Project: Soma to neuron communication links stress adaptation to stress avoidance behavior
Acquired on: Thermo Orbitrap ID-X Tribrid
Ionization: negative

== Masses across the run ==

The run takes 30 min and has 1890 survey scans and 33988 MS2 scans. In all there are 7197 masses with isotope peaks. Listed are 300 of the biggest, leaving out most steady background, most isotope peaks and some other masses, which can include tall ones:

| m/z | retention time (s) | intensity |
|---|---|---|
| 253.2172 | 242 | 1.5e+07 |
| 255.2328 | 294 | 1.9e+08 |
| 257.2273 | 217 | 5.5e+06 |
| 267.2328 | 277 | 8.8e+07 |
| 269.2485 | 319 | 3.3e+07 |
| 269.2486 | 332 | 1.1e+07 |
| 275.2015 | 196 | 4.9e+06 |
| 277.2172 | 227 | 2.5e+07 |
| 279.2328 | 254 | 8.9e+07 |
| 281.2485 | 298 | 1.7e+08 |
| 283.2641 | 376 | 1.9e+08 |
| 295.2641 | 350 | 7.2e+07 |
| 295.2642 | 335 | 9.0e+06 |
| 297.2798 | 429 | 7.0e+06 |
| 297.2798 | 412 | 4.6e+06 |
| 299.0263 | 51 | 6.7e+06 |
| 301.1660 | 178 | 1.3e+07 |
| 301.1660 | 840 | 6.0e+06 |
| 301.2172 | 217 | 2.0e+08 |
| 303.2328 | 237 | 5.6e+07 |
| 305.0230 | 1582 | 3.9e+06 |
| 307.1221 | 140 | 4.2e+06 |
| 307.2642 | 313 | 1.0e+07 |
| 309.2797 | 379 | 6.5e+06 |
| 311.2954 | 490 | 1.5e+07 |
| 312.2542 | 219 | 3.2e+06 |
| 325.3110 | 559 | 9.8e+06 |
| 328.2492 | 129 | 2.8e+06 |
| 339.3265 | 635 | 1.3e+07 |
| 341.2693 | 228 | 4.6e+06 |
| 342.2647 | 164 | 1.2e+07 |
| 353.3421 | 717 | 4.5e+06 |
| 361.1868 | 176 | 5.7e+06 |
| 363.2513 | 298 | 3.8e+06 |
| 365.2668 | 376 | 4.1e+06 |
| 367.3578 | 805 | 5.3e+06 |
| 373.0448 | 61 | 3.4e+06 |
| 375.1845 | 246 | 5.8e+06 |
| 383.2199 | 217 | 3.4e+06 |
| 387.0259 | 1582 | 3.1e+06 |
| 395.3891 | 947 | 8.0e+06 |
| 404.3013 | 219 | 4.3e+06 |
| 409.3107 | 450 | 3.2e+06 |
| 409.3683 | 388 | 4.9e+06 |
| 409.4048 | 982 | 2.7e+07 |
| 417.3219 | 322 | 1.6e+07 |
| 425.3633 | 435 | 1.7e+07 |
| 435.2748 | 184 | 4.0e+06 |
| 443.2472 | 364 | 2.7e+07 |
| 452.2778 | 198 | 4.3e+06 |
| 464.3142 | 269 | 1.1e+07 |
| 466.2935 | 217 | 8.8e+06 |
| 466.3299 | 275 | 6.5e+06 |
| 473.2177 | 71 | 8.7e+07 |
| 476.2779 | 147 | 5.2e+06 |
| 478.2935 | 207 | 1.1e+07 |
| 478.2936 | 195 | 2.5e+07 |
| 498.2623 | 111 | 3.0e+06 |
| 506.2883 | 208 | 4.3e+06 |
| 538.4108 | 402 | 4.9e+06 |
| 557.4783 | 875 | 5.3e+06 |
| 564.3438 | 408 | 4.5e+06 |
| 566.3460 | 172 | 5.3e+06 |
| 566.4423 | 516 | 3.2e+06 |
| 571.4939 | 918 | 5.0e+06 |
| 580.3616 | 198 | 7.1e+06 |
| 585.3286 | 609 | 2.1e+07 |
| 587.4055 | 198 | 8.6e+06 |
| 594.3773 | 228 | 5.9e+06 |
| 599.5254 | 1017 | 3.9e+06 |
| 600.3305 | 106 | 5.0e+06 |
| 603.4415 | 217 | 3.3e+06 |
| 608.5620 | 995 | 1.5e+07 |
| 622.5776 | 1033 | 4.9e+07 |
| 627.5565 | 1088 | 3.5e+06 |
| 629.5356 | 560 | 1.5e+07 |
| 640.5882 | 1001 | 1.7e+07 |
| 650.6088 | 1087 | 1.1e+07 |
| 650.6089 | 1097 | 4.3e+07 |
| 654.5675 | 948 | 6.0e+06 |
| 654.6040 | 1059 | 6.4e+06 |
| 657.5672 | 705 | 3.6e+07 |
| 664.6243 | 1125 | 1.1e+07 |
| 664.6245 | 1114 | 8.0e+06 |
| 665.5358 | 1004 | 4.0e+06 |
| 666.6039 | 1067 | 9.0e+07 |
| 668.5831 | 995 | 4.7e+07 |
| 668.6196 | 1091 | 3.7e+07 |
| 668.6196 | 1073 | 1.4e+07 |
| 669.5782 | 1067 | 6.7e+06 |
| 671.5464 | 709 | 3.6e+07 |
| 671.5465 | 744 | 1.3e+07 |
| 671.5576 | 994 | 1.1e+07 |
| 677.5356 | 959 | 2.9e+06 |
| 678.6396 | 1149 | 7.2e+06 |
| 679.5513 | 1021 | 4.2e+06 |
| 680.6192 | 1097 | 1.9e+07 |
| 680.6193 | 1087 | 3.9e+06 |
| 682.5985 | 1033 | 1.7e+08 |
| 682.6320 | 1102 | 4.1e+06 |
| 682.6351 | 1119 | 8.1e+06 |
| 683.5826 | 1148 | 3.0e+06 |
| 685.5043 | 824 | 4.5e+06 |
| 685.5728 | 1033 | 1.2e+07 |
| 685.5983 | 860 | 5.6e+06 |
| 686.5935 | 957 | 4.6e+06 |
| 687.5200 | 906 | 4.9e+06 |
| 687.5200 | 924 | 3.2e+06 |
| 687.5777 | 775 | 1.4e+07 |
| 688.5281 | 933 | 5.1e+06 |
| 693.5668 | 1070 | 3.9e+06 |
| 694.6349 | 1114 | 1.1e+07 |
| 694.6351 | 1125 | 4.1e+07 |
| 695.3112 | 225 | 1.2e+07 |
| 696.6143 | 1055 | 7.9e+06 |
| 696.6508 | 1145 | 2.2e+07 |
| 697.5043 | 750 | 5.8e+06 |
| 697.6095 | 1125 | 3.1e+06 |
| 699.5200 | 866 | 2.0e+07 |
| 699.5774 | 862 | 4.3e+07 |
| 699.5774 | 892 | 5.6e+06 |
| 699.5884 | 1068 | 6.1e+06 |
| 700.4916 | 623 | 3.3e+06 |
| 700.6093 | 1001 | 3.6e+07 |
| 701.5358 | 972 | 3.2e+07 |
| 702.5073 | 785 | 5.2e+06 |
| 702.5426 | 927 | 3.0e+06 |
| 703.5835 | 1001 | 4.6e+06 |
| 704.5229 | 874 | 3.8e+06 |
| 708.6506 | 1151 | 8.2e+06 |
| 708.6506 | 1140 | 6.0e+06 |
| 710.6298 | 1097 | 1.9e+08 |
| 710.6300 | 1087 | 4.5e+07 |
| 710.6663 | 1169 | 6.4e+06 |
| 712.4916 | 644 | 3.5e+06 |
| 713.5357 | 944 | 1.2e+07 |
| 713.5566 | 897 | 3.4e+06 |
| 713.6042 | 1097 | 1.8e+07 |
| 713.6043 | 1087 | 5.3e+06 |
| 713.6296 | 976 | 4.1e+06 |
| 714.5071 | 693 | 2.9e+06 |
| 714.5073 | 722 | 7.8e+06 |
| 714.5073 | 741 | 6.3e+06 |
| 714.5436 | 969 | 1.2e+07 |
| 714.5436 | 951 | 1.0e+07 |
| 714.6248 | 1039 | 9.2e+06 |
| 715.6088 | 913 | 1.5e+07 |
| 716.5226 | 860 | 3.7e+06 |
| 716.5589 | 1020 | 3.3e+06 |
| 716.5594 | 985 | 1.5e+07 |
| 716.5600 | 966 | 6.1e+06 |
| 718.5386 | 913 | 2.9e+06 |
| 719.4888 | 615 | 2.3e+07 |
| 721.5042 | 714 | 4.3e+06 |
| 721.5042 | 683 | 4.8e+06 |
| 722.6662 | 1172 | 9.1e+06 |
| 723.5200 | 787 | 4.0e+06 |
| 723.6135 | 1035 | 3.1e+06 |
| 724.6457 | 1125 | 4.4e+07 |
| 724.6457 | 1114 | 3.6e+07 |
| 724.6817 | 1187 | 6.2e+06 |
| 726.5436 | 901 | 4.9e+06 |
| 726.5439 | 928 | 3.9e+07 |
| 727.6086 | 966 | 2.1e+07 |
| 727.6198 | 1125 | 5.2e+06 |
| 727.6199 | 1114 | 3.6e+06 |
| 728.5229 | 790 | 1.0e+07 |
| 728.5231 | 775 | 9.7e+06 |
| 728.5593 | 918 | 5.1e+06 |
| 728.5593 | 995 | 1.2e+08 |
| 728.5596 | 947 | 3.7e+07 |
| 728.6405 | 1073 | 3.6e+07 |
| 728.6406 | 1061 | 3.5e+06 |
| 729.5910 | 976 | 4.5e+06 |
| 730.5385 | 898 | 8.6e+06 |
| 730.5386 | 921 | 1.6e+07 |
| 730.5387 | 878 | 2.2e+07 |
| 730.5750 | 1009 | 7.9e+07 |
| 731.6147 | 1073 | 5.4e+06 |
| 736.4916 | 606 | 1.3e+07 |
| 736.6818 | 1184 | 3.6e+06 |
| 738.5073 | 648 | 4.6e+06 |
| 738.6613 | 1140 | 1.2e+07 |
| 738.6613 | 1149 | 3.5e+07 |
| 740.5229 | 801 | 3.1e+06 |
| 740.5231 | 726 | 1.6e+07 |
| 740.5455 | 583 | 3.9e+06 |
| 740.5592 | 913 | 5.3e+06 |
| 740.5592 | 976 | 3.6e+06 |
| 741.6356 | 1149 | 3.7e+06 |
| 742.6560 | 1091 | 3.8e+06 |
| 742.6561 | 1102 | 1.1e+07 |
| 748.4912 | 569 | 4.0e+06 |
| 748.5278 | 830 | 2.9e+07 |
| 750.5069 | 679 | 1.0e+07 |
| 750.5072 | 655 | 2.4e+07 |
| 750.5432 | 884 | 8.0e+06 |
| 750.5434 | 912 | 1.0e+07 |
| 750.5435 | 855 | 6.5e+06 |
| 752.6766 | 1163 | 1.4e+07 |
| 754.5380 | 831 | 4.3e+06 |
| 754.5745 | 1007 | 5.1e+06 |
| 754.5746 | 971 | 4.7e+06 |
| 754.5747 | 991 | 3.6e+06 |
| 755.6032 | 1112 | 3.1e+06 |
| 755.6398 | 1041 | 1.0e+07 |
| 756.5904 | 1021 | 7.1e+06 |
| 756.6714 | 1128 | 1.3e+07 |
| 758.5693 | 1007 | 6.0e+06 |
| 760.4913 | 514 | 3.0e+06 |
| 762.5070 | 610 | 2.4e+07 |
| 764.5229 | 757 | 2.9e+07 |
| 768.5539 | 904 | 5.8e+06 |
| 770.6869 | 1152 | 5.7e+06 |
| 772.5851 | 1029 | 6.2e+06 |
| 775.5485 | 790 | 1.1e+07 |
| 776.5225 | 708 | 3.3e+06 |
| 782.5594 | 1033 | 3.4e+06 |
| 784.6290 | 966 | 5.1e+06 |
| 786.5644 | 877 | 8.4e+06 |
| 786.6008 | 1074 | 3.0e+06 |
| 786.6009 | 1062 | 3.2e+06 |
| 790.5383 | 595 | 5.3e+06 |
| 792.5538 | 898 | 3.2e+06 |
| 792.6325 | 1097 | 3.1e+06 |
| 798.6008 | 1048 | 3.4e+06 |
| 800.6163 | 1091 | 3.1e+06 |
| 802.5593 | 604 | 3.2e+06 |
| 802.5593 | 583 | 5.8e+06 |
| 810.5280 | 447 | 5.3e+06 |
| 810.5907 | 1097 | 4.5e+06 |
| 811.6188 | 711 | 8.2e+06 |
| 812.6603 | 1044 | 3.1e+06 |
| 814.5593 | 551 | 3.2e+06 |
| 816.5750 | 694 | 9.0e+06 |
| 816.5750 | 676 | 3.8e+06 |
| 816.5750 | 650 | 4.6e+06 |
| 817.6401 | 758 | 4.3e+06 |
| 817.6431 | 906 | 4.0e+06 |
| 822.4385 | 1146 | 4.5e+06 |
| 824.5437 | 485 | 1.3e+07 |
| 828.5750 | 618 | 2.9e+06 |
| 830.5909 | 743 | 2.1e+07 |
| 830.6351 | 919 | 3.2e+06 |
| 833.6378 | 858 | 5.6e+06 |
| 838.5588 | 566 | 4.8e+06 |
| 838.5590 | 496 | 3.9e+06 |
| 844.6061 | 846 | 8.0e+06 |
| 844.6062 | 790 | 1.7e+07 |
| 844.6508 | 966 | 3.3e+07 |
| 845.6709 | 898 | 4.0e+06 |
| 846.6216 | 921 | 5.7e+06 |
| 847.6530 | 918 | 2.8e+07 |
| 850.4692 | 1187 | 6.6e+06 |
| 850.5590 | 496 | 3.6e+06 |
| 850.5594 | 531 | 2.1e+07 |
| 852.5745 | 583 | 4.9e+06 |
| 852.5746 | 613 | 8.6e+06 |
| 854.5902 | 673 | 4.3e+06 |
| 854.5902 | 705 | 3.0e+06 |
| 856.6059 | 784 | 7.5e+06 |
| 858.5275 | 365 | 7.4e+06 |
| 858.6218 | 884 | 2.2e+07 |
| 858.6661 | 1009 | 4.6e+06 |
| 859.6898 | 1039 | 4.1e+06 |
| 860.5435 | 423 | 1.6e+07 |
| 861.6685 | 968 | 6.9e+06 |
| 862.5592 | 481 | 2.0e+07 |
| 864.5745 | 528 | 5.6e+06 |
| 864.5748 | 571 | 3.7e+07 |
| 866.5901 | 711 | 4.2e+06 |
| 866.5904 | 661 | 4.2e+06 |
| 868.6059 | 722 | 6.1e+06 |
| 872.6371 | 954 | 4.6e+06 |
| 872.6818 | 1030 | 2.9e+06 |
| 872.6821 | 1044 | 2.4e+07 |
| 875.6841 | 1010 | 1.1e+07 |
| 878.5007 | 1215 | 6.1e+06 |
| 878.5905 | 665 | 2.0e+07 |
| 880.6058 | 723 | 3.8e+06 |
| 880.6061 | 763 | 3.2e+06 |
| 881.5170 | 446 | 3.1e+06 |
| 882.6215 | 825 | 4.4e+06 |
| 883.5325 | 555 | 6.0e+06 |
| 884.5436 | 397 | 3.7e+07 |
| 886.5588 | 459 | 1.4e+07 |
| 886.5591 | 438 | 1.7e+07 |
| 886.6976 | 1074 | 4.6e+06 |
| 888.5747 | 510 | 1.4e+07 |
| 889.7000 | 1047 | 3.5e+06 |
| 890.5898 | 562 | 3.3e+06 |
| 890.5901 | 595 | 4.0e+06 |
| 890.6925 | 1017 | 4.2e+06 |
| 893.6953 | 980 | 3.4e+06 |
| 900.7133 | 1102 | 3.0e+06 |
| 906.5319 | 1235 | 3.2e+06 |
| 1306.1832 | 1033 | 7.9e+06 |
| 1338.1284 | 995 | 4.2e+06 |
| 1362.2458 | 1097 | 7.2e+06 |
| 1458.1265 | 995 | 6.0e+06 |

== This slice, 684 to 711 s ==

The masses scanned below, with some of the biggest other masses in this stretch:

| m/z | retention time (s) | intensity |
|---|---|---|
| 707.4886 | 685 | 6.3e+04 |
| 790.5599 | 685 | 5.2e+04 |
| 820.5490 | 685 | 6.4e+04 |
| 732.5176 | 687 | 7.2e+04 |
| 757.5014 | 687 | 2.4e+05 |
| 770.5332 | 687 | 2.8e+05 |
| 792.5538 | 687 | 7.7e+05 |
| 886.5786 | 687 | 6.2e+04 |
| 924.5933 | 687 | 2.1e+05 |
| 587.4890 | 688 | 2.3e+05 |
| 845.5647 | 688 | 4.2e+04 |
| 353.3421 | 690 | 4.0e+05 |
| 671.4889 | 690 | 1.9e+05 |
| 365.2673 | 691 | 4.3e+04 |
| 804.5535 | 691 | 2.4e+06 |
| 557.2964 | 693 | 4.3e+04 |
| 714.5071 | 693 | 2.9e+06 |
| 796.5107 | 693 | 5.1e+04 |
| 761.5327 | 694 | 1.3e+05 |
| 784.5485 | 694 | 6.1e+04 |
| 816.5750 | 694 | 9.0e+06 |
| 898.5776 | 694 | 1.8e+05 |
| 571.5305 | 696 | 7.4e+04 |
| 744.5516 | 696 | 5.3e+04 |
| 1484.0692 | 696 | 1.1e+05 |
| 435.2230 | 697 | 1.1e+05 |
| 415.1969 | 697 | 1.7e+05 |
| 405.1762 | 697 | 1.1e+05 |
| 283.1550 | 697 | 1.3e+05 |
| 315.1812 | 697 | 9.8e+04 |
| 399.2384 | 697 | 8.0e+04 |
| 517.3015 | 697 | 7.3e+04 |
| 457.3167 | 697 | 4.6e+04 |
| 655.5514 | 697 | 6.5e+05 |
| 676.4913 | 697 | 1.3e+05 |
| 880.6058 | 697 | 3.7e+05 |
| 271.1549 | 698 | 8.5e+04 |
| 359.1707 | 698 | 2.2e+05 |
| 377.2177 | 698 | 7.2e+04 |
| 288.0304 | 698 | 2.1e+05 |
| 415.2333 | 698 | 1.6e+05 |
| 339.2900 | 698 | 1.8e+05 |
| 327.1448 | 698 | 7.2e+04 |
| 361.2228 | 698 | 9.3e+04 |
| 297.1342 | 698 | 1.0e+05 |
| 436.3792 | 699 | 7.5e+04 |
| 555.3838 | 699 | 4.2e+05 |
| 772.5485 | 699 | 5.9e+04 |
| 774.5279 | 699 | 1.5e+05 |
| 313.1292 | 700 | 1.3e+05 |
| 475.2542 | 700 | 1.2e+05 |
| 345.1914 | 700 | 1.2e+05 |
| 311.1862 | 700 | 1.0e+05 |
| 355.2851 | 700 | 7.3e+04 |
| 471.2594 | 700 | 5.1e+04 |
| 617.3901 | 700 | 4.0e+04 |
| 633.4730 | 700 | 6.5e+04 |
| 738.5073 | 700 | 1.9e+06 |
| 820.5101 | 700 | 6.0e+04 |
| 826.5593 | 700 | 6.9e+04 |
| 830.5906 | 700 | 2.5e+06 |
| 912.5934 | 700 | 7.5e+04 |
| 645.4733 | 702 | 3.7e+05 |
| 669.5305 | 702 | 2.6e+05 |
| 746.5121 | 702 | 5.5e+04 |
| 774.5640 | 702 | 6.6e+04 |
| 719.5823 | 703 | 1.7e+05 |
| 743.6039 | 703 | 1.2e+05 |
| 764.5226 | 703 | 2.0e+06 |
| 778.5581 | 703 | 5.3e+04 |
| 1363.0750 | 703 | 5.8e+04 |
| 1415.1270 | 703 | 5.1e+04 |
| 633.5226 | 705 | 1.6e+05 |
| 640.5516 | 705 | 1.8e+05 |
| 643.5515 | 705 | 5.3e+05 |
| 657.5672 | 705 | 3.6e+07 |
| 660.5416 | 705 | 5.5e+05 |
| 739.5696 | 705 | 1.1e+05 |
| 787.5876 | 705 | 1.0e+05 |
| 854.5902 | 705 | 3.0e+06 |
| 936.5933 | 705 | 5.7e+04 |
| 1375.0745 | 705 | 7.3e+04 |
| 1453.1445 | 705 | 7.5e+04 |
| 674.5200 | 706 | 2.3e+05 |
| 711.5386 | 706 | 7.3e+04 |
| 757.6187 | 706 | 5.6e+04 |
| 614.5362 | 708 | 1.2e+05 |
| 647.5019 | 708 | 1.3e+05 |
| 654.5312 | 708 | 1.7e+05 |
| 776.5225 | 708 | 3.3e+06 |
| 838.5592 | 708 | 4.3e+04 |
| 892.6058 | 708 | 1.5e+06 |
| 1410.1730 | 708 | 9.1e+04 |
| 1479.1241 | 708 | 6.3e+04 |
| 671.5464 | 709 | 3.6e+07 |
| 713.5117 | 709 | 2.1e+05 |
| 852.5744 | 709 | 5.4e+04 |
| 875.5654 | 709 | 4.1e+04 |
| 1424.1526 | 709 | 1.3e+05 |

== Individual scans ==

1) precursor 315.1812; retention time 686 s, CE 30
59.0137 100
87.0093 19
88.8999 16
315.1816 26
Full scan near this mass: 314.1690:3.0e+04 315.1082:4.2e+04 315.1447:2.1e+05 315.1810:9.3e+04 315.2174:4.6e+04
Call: Ion formula C16H27O6-; adduct and structure open.
Assigned peaks:
  315.1816 C16H27O6- precursor
  87.0093 C3H3O3-
  59.0137 C2H3O2-

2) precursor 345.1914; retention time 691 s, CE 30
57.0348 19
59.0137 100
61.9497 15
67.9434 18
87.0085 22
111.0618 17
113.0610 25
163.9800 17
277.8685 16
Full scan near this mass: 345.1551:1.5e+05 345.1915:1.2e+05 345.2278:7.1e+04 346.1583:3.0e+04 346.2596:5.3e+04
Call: Ion formula C17H29O7-; adduct and structure open.
Assigned peaks:
  113.0610 C6H9O2-
  87.0085 C3H3O3-
  59.0137 C2H3O2-
  57.0348 C3H5O-

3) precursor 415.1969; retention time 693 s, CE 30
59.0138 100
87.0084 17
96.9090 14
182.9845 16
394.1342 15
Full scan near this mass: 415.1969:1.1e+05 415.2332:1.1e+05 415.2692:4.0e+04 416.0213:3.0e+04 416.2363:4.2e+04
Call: Ion formula probably C20H31O9-. The spectrum may be mixed.
Assigned peaks:
  87.0084 C3H3O3-
  59.0138 C2H3O2-

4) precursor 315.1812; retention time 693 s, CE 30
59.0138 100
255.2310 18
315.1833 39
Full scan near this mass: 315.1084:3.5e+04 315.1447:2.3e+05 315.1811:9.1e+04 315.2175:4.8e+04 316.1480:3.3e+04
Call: Ion formula C16H27O6-; adduct and structure open. This scan alone may not settle the call. The spectrum may be mixed.
Assigned peaks:
  315.1833 C16H27O6- precursor
  59.0138 C2H3O2-

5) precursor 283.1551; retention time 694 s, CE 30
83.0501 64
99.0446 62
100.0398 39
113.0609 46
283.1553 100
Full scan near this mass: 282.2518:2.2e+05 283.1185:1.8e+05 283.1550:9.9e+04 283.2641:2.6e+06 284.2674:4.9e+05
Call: Ion formula probably C15H23O5-. The spectrum may be mixed.
Assigned peaks:
  283.1553 C15H23O5- precursor
  113.0609 C6H9O2-
  99.0446 C5H7O2-
  83.0501 C5H7O-
Ranked candidates for C15H24O5 [M-H]-:
  Dihydroartemisinin, CC1CCC2C(C)C(O)OC3OC4(C)CCC1C32OO4 (0.20)
  not listed (0.80)

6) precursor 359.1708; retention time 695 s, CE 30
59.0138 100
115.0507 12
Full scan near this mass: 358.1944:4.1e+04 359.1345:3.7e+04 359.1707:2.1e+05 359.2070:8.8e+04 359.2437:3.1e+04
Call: Ion formula C17H27O8-; adduct and structure open. This scan alone may not settle the call.
Assigned peaks:
  59.0138 C2H3O2-

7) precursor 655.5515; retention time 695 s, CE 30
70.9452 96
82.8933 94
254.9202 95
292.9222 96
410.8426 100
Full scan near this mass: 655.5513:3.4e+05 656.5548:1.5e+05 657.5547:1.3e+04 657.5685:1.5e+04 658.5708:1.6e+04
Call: Reads as inorganic or metal-containing ion.

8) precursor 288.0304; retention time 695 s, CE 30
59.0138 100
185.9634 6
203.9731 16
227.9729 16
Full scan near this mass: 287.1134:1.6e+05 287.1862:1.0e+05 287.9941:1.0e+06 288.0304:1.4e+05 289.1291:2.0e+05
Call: Tentative formulas, best first: C11H12Cl2N3O2- 0.12. The spectrum may be mixed.

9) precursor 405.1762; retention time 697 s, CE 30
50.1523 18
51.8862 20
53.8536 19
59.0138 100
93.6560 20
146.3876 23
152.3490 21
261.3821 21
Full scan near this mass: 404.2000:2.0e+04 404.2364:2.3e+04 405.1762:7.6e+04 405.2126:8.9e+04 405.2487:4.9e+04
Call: Ion formula C18H29O10-; adduct and structure open. This scan alone may not settle the call. Some main peaks are unassigned, so the spectrum may be mixed. The spectrum may be mixed.

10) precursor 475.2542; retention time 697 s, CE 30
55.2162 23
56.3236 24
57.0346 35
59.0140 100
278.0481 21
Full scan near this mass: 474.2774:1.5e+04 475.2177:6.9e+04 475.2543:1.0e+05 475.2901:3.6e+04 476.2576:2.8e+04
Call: Ion formula probably C23H39O10-. This scan alone may not settle the call. The spectrum may be mixed.
Assigned peaks:
  59.0140 C2H3O2-
  57.0346 C3H5O-

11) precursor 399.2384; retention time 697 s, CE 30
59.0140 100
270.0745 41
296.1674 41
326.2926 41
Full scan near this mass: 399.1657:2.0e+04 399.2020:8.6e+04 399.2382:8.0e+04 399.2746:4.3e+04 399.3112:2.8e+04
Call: Ion formula probably C21H35O7-. The spectrum may be mixed.

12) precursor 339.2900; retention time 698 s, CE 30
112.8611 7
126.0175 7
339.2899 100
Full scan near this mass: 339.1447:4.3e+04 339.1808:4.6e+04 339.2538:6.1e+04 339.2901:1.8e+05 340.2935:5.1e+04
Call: Ion formula C21H39O3-; adduct and structure open. This scan alone may not settle the call. The spectrum may be mixed.

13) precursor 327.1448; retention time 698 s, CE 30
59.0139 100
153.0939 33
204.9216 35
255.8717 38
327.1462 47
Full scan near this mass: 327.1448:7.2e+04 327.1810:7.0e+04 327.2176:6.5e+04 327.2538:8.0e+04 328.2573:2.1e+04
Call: Ion formula probably C16H23O7-. The spectrum may be mixed.

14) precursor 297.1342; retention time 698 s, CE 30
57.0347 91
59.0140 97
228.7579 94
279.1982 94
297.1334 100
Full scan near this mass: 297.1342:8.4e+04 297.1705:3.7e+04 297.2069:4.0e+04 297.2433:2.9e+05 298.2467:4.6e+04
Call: Ion formula probably C15H21O6-. This scan alone may not settle the call. The spectrum may be mixed.

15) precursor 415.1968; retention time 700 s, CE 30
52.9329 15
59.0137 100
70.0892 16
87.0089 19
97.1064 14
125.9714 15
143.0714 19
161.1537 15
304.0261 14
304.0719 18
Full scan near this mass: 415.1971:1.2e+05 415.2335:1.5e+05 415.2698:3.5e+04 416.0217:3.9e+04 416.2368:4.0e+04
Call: Ion formula C20H31O9-; adduct and structure open. This scan alone may not settle the call. The spectrum may be mixed.
Assigned peaks:
  143.0714 C7H11O3-
  87.0089 C3H3O3-
  59.0137 C2H3O2-

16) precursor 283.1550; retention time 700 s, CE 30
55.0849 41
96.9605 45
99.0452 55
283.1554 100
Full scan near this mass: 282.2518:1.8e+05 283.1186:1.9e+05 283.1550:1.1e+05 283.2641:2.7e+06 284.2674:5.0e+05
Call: Ion formula C15H23O5-; adduct and structure open. This scan alone may not settle the call. The spectrum may be mixed.

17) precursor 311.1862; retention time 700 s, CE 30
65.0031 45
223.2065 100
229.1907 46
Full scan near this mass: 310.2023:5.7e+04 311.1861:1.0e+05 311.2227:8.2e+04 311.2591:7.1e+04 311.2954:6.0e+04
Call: Ion formula probably C17H27O5-. The spectrum may be mixed.
Assigned peaks:
  223.2065 C15H27O-
  65.0031 C4HO-

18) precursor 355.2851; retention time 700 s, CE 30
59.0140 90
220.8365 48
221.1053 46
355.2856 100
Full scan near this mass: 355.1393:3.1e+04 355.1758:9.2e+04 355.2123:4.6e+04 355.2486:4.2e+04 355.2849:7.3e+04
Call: Ion formula C21H39O4-; adduct and structure open. The spectrum may be mixed.

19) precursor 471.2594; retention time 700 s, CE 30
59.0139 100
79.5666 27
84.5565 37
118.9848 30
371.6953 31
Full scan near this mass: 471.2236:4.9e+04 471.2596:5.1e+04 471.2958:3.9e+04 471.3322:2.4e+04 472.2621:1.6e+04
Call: Ion formula probably C24H39O9-. This ion alone may not settle the call. Some main peaks are unassigned, so the spectrum may be mixed. The spectrum may be mixed.

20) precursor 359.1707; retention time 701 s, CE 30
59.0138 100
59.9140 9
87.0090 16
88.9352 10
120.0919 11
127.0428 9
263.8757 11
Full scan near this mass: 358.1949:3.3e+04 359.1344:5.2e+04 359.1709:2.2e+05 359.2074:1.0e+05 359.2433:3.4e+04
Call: Ion formula C17H27O8-; adduct and structure open. This scan alone may not settle the call.
Assigned peaks:
  87.0090 C3H3O3-
  59.0138 C2H3O2-

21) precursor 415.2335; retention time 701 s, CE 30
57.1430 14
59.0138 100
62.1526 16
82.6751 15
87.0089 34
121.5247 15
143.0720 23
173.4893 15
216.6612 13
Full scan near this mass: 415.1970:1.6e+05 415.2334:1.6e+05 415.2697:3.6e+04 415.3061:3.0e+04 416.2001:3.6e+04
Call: Ion formula C21H35O8-; adduct and structure open. The spectrum may be mixed.
Assigned peaks:
  143.0720 C7H11O3-
  87.0089 C3H3O3-
  59.0138 C2H3O2-

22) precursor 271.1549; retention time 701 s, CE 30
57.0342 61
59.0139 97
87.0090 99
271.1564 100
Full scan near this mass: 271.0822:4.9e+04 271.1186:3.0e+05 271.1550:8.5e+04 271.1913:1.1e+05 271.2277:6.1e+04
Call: Ion formula probably C14H23O5-. The spectrum may be mixed.
Assigned peaks:
  271.1564 C14H23O5- precursor
  87.0090 C3H3O3-
  59.0139 C2H3O2-
  57.0342 C3H5O-

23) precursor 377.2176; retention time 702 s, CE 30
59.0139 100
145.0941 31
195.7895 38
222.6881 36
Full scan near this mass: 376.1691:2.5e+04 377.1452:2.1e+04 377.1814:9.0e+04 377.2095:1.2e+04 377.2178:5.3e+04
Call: Ion formula C18H33O8-; adduct and structure open. Some main peaks are unassigned, so the spectrum may be mixed. The spectrum may be mixed.

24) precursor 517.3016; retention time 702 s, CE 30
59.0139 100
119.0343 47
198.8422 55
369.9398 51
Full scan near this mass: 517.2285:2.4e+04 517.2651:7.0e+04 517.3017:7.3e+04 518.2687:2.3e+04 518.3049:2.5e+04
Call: Ion formula probably C26H45O10-. This scan alone may not settle the call. The spectrum may be mixed.
Assigned peaks:
  119.0343 C4H7O4-
  59.0139 C2H3O2-

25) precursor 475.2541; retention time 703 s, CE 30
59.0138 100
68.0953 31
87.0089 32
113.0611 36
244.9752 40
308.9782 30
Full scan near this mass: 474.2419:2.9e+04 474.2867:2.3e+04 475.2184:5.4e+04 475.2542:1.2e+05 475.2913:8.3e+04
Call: Ion formula C23H39O10-; adduct and structure open. This scan alone may not settle the call. The spectrum may be mixed.
Assigned peaks:
  113.0611 C6H9O2-
  87.0089 C3H3O3-
  59.0138 C2H3O2-

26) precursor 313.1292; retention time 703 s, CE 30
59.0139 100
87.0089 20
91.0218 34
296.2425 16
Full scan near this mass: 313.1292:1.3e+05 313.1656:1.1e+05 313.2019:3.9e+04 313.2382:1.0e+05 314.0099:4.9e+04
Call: Ion formula probably C15H21O7-. This scan alone may not settle the call. The spectrum may be mixed.
Assigned peaks:
  87.0089 C3H3O3-
  59.0139 C2H3O2-

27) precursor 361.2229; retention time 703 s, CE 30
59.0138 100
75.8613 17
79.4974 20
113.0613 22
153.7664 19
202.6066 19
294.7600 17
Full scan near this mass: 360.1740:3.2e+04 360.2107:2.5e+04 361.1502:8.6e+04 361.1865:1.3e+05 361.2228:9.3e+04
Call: Ion formula C18H33O7-; adduct and structure open. The spectrum may be mixed.
Assigned peaks:
  113.0613 C6H9O2-
  59.0138 C2H3O2-

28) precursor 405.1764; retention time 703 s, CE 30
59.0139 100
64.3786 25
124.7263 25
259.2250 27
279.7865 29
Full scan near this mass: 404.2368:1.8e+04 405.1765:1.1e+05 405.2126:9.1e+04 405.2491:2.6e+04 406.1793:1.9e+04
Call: Ion formula probably C18H29O10-. Some main peaks are unassigned, so the spectrum may be mixed. The spectrum may be mixed.

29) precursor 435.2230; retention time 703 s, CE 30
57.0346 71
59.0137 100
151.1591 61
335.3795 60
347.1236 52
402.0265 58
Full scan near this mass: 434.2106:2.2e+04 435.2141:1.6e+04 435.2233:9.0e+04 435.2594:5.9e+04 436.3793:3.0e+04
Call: Ion formula probably C20H35O10-. This scan alone may not settle the call. Some main peaks are unassigned, so the spectrum may be mixed.

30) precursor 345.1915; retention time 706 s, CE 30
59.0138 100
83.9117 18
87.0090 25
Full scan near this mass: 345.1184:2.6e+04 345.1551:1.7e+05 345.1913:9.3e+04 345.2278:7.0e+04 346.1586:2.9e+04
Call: Ion formula C17H29O7-; adduct and structure open.
Assigned peaks:
  87.0090 C3H3O3-
  59.0138 C2H3O2-

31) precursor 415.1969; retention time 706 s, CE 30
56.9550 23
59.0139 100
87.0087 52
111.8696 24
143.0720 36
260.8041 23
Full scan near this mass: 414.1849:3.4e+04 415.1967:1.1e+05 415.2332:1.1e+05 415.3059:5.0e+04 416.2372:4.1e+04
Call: Ion formula probably C20H31O9-. The spectrum may be mixed.
Assigned peaks:
  143.0720 C7H11O3-
  87.0087 C3H3O3-
  59.0139 C2H3O2-

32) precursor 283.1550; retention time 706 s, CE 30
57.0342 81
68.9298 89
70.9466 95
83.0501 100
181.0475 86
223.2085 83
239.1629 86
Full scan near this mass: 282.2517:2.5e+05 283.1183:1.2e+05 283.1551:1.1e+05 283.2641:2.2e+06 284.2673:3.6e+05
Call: Ion formula probably C15H23O5-. The spectrum may be mixed.

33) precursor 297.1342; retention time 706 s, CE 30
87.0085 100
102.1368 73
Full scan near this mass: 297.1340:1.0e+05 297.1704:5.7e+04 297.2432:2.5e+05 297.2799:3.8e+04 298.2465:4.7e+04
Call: Ion formula probably C15H21O6-. This ion alone may not settle the call. The spectrum may be mixed.
Assigned peaks:
  87.0085 C3H3O3-

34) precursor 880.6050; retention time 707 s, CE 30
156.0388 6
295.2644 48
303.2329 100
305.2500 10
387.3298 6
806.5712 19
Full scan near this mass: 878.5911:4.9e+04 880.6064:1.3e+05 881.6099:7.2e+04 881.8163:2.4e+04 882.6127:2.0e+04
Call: [M+CH3COO]- of PC 19:1_20:4, C47H84NO8P (rule-based lipid annotation). Double-bond positions are not determined.
Assigned peaks:
  806.5712 C46H81NO8P-
  303.2329 C20H31O2-
  295.2644 C19H35O2-

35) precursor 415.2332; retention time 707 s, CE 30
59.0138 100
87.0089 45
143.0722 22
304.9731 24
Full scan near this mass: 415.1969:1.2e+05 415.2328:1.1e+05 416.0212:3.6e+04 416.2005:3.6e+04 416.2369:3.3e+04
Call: Ion C21H35O8-, likely [M+HCOO]- of C20H34O6; structure open. The spectrum may be mixed.
Assigned peaks:
  143.0722 C7H11O3-
  87.0089 C3H3O3-
  59.0138 C2H3O2-
Ranked candidates for C20H34O6 [M+HCOO]-:
  Platenolide II, CCC1CC(C)C(O)C=CC=CCC(C)OC(=O)CC(O)C(OC)C1O (0.32)
  not listed (0.68)

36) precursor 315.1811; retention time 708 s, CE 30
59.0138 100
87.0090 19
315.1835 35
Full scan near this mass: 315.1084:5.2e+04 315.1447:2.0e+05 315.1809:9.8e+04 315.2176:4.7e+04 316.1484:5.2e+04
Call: Ion formula C16H27O6-; adduct and structure open.
Assigned peaks:
  315.1835 C16H27O6- precursor
  87.0090 C3H3O3-
  59.0138 C2H3O2-

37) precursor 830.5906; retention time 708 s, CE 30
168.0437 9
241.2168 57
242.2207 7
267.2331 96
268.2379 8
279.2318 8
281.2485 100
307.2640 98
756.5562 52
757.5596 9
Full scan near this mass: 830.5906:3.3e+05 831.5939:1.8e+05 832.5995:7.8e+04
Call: PC 35:2, C43H82NO8P, [M+CH3COO]-; phosphatidylcholine by its class-specific fragments.
Assigned peaks:
  756.5562 C42H79NO8P-
  307.2640 C20H35O2-
  281.2485 C18H33O2-
  267.2331 C17H31O2-
  241.2168 C15H29O2-
  168.0437 C4H11NO4P-

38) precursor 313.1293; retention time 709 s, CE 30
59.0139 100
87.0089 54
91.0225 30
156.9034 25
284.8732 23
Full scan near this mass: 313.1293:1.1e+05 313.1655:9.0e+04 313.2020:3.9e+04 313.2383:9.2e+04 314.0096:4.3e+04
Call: Ion formula probably C15H21O7-. This scan alone may not settle the call. The spectrum may be mixed.
Assigned peaks:
  87.0089 C3H3O3-
  59.0139 C2H3O2-

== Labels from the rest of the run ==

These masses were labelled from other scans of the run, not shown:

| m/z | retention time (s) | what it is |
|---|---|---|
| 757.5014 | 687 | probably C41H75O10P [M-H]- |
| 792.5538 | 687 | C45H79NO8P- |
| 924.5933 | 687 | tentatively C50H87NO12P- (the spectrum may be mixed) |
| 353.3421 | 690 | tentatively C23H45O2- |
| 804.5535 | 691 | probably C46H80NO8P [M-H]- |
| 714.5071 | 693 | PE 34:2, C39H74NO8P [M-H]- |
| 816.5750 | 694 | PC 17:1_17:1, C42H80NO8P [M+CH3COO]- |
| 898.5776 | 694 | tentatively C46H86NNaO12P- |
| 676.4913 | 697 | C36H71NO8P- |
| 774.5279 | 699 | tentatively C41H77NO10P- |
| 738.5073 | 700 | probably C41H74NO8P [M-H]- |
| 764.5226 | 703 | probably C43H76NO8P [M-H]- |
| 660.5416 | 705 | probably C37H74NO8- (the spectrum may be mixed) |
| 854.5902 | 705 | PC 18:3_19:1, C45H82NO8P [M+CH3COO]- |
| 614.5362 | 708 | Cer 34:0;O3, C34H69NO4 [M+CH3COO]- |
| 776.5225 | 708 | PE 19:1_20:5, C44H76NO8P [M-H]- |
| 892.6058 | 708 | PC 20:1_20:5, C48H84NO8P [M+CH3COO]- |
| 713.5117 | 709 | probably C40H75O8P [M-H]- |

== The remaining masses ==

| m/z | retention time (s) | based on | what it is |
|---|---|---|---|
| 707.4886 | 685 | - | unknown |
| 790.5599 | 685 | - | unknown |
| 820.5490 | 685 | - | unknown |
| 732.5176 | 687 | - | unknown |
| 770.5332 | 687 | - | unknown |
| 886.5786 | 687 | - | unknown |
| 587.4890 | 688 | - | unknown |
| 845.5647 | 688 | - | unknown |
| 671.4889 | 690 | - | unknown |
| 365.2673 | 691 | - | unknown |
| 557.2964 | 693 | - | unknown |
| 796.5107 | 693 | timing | probably [M-H+CH3COONa]- of the molecule that gives 714.5071 (PE 34:2) |
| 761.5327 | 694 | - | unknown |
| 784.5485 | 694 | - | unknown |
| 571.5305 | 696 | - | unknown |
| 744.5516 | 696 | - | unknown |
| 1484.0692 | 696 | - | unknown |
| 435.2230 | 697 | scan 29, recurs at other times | tentatively C20H35O10- (the spectrum may be mixed) (perhaps background, or a peak's tail) |
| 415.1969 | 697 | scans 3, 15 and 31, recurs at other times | tentatively C20H31O9- (the spectrum may be mixed) (perhaps background, or a peak's tail) |
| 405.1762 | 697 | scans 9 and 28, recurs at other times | probably C18H29O10- (the spectrum may be mixed) (perhaps background, or a peak's tail) |
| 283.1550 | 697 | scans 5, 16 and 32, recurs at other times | tentatively C15H23O5- (the spectrum may be mixed) (perhaps background, or a peak's tail) |
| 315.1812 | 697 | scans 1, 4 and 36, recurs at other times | C16H27O6- (perhaps background, or a peak's tail) |
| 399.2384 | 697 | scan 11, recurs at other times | tentatively C21H35O7- (the spectrum may be mixed) (perhaps background, or a peak's tail) |
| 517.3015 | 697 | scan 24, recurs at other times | tentatively C26H45O10- (the spectrum may be mixed) (perhaps background, or a peak's tail) |
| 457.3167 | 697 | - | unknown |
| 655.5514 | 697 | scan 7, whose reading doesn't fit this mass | unknown |
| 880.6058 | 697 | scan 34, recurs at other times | PC 19:1_20:4, C47H84NO8P [M+CH3COO]- (perhaps background, or a peak's tail) |
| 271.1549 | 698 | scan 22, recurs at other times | tentatively C14H23O5- (the spectrum may be mixed) (perhaps background, or a peak's tail) |
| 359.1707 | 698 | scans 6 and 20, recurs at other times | probably C17H27O8- (perhaps background, or a peak's tail) |
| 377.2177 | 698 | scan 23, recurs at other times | probably C18H33O8- (the spectrum may be mixed) (perhaps background, or a peak's tail) |
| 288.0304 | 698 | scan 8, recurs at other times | unknown (perhaps background, or a peak's tail) |
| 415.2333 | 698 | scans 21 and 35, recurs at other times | probably C20H34O6 [M+HCOO]- (the spectrum may be mixed) (perhaps background, or a peak's tail) |
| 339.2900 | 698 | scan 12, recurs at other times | probably C21H39O3- (the spectrum may be mixed) (perhaps background, or a peak's tail) |
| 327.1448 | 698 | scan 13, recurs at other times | tentatively C16H23O7- (the spectrum may be mixed) (perhaps background, or a peak's tail) |
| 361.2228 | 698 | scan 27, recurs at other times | C18H33O7- (the spectrum may be mixed) (perhaps background, or a peak's tail) |
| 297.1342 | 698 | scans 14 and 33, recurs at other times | tentatively C15H21O6- (the spectrum may be mixed) (perhaps background, or a peak's tail) |
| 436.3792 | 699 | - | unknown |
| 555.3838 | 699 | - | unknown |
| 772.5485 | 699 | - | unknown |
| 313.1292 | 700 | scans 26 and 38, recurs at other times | tentatively C15H21O7- (the spectrum may be mixed) (perhaps background, or a peak's tail) |
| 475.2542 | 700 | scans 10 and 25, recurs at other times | tentatively C23H39O10- (the spectrum may be mixed) (perhaps background, or a peak's tail) |
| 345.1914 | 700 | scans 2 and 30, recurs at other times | C17H29O7- (perhaps background, or a peak's tail) |
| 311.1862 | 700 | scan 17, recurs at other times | tentatively C17H27O5- (the spectrum may be mixed) (perhaps background, or a peak's tail) |
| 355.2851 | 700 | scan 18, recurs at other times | probably C21H39O4- (the spectrum may be mixed) (perhaps background, or a peak's tail) |
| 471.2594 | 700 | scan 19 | tentatively C24H39O9- (the spectrum may be mixed) |
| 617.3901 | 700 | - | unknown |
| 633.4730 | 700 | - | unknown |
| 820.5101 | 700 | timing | probably [M-H+CH3COONa]- of the molecule that gives 738.5073 (C41H74NO8P) |
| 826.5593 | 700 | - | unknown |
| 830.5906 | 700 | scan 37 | PC 35:2, C43H82NO8P [M+CH3COO]- |
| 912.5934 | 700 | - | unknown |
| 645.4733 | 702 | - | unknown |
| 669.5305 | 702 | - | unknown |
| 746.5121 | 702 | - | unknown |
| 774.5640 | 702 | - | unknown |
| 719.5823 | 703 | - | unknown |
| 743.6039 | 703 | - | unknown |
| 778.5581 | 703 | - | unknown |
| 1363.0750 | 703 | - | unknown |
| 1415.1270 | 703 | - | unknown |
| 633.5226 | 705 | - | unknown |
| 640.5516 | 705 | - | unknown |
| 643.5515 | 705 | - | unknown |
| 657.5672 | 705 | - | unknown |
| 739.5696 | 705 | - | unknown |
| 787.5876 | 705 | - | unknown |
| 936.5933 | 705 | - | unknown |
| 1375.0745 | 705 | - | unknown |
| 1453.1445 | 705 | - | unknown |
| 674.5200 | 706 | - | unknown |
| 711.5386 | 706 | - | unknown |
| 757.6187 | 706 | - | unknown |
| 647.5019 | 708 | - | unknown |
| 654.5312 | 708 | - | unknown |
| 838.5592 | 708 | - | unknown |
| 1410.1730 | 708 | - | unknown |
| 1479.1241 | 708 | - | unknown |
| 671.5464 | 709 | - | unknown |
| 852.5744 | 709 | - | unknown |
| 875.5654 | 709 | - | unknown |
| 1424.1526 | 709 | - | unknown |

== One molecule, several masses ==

- At 693 s, 2 masses probably come from one molecule, PE 34:2 (C39H74NO8P): 714.5071 [M-H]- and 796.5107 [M-H+CH3COONa]-.
- At 700 s, 2 masses probably come from one molecule, C41H74NO8P: 738.5073 [M-H]- and 820.5101 [M-H+CH3COONa]-.